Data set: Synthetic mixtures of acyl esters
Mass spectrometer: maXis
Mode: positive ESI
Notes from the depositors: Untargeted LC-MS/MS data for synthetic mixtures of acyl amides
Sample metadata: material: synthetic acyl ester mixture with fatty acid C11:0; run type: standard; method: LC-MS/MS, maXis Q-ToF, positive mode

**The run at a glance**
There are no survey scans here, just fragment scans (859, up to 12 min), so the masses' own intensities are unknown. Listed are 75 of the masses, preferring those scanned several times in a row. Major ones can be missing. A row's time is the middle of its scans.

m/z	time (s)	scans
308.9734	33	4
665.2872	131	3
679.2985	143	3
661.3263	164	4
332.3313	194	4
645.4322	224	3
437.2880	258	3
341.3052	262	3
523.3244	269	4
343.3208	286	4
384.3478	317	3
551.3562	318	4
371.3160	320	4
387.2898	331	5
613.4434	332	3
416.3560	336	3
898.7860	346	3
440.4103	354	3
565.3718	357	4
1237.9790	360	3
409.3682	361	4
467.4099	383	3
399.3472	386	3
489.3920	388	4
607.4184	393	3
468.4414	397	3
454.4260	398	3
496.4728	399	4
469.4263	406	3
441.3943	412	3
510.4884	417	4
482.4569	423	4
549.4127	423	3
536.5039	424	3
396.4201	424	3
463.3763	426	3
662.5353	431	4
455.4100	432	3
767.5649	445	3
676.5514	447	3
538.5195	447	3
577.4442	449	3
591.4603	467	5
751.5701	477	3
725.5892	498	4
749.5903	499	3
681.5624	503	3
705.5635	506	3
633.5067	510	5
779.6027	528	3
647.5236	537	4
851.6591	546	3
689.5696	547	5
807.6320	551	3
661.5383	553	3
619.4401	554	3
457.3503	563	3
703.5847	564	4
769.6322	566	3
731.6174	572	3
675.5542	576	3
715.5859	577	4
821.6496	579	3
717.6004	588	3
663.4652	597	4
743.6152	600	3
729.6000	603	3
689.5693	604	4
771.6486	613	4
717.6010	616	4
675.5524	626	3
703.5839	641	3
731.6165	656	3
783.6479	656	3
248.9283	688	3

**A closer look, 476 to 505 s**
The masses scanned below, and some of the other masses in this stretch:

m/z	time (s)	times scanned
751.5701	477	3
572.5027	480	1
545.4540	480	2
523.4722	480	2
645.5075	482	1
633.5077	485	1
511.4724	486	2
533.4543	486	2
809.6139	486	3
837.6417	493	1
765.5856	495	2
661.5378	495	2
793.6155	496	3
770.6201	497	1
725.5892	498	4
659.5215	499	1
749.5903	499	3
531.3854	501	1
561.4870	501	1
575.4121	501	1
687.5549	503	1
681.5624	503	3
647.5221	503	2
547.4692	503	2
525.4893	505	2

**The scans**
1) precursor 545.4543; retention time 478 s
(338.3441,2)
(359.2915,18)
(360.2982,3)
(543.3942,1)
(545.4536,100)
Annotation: Ion formula probably C33H62NaO4+. Estimated probability 0.85.
Peaks:
359.2915: C22H40NaO2+
545.4536: C33H62NaO4+ (precursor)

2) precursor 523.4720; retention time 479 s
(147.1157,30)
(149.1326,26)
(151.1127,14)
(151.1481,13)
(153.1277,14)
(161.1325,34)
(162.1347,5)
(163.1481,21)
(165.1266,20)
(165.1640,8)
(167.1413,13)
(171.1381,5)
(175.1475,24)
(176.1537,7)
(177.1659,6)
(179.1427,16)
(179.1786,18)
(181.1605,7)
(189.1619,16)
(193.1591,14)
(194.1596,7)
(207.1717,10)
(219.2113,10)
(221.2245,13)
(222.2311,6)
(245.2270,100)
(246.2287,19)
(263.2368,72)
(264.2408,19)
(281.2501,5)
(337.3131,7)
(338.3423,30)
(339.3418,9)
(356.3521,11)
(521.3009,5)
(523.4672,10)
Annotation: C33H62O4, [M+H]+: Ricinoleic acid-C15:0 or an isomer (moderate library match). CCCCCCCCCCCCCCC(=O)OC(CC=CCCCCCCCC(=O)O)CCCCCC Chain isomers are possible.
Peaks:
149.1326: C11H17+
151.1127: C10H15O+
151.1481: C11H19+
153.1277: C10H17O+
161.1325: C12H17+
163.1481: C12H19+
165.1266: C11H17O+
165.1640: C12H21+
175.1475: C13H19+
179.1427: C12H19O+
179.1786: C13H23+
193.1591: C13H21O+
219.2113: C16H27+
245.2270: C18H29+
263.2368: C18H31O+
523.4672: C33H63O4+ (precursor)

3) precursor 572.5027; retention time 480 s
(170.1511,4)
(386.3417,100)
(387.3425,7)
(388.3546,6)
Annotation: Ion formula probably C35H67NNaO3+. Another ion of the same compound would help confirm this.

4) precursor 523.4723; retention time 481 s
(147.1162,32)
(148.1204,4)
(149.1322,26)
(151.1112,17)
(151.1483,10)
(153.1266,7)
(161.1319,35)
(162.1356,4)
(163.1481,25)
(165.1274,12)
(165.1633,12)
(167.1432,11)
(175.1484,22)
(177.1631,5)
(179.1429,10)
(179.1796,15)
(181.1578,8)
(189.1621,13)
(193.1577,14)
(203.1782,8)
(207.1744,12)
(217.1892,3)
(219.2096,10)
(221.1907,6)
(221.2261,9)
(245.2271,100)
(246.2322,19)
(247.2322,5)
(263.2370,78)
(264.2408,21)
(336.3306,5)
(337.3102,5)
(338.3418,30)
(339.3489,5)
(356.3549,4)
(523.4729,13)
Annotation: The ion is C33H63O4+. Estimated probability 0.97.
Peaks:
147.1162: C11H15+
149.1322: C11H17+
151.1112: C10H15O+
151.1483: C11H19+
153.1266: C10H17O+
161.1319: C12H17+
163.1481: C12H19+
165.1274: C11H17O+
165.1633: C12H21+
167.1432: C11H19O+
175.1484: C13H19+
177.1631: C13H21+
179.1429: C12H19O+
179.1796: C13H23+
181.1578: C12H21O+
207.1744: C14H23O+
221.1907: C15H25O+
221.2261: C16H29+
245.2271: C18H29+
263.2370: C18H31O+
337.3102: C22H41O2+
523.4729: C33H63O4+ (precursor)

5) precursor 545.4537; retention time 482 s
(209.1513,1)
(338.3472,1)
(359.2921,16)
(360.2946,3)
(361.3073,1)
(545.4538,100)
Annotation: Comes out with scan 2, and the two masses fit one molecule, C33H62O4, as [M+H]+ there and [M+Na]+ here. So this ion is probably C33H62NaO4+.
Peaks:
209.1513: C11H22NaO2+
359.2921: C22H40NaO2+
361.3073: C22H42NaO2+
545.4538: C33H62NaO4+ (precursor)

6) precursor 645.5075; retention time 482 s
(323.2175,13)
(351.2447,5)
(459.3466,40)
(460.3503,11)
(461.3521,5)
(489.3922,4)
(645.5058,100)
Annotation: Ion formula probably C38H70NaO6+. This scan alone may not settle the call.

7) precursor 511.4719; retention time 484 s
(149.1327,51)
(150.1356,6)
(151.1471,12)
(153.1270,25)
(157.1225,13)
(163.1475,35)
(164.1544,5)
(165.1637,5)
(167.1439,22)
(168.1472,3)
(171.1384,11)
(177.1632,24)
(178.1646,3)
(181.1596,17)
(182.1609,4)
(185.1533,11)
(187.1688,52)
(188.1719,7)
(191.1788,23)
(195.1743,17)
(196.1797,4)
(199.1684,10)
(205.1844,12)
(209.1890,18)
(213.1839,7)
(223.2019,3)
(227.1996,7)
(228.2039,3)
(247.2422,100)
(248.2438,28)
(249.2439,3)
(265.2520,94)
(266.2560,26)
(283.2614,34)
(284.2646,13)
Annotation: The ion is C32H63O4+. Estimated probability 1.00.
Peaks:
149.1327: C11H17+
153.1270: C10H17O+
157.1225: C9H17O2+
163.1475: C12H19+
165.1637: C12H21+
167.1439: C11H19O+
171.1384: C10H19O2+
177.1632: C13H21+
181.1596: C12H21O+
185.1533: C11H21O2+
187.1688: C11H23O2+
191.1788: C14H23+
195.1743: C13H23O+
199.1684: C12H23O2+
247.2422: C18H31+
265.2520: C18H33O+

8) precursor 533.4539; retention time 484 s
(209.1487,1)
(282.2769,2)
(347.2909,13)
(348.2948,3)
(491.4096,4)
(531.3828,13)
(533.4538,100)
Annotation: Ion C32H62NaO4+, likely [M+Na]+ of C32H62O4; structure open.

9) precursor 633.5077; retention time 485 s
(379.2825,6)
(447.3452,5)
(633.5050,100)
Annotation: Ion formula probably C37H70NaO6+. This scan alone may not settle the call. Estimated probability 0.73.
Peaks:
379.2825: C21H40NaO4+
447.3452: C26H48NaO4+
633.5050: C37H70NaO6+ (precursor)

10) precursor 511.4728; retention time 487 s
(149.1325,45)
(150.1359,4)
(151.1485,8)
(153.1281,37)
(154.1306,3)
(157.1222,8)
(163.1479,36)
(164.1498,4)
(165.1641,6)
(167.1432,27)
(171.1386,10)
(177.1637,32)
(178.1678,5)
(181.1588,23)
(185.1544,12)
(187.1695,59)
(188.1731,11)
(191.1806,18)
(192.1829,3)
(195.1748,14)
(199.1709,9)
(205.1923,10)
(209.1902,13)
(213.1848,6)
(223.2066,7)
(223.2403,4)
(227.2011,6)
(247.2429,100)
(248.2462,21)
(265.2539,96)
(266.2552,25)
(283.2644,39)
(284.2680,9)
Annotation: Comes out with scan 8, and together they fit one molecule, C32H62O4, as [M+Na]+ there and [M+H]+ here. That would make the ion C32H63O4+.
Peaks:
149.1325: C11H17+
151.1485: C11H19+
153.1281: C10H17O+
157.1222: C9H17O2+
163.1479: C12H19+
165.1641: C12H21+
167.1432: C11H19O+
171.1386: C10H19O2+
177.1637: C13H21+
181.1588: C12H21O+
185.1544: C11H21O2+
187.1695: C11H23O2+
195.1748: C13H23O+
209.1902: C14H25O+
213.1848: C13H25O2+
223.2066: C15H27O+
227.2011: C14H27O2+
247.2429: C18H31+
283.2644: C18H35O2+

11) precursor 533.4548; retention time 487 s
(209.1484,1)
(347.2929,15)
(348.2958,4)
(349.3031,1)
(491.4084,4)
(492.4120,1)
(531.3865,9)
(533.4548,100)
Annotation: Ion C32H62NaO4+, likely [M+Na]+ of C32H62O4; structure open. Estimated probability 0.76. Class: Fatty Acyls.
Structure candidates for C32H62O4 [M+Na]+, most likely first:
9-undecanoyloxyhenicosanoic acid, CCCCCCCCCCCCC(CCCCCCCC(=O)O)OC(=O)CCCCCCCCCC, p=28%
CCCCCCCCCCCCCCCCCCCC(OC(=O)CCCCCCCCCC)C(=O)O, p=17%
none of these, p=55%
Peaks:
347.2929: C21H40NaO2+
491.4084: C29H56NaO4+ (C3H6 lost)
533.4548: C32H62NaO4+ (precursor)

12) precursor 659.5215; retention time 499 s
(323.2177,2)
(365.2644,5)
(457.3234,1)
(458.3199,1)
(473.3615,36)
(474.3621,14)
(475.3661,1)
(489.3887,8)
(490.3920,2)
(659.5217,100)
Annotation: Ion formula probably C39H72NaO6+. This scan alone may not settle the call. Estimated probability 0.70.
Peaks:
473.3615: C28H50NaO4+
659.5217: C39H72NaO6+ (precursor)

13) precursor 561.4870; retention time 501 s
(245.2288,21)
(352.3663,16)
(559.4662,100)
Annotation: The ion is C36H65O4+. This scan alone may not settle the call.

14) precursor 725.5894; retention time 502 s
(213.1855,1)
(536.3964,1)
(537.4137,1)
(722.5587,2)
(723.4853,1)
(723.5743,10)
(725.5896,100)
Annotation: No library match. Ranked ion formulas (unconfirmed): C41H82NaO8+, score 0.09.

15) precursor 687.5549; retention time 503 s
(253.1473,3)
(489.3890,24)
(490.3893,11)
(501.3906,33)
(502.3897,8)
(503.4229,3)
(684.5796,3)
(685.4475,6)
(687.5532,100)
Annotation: Ion formula probably C41H76NaO6+. This scan alone may not settle the call.

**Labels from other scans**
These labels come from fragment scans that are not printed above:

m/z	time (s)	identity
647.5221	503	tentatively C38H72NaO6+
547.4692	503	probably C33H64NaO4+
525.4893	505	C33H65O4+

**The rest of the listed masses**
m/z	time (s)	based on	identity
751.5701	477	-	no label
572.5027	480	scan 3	tentatively C35H67NNaO3+
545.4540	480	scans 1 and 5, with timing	probably [M+Na]+ of the molecule that gives 523.4722 (tentatively Ricinoleic acid-C15:0 or an isomer)
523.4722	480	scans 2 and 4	tentatively Ricinoleic acid-C15:0 or an isomer, C33H62O4 [M+H]+
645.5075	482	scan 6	tentatively C38H70NaO6+
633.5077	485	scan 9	tentatively C37H70NaO6+
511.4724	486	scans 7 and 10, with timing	probably [M+H]+ of the molecule that gives 533.4543 (C32H62O4)
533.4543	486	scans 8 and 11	probably C32H62O4 [M+Na]+
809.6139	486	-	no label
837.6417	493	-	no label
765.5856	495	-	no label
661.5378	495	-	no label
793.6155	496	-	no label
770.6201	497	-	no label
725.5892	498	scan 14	no label
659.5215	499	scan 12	tentatively C39H72NaO6+
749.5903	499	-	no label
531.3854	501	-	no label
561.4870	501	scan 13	probably C36H65O4+
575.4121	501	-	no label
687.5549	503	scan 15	tentatively C41H76NaO6+
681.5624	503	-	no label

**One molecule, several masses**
- At 480 s, 2 masses probably come from one molecule, tentatively Ricinoleic acid-C15:0 or an isomer (C33H62O4): 523.4722 [M+H]+ and 545.4540 [M+Na]+.
- At 486 s, 2 masses probably come from one molecule, C32H62O4: 533.4543 [M+Na]+ and 511.4724 [M+H]+.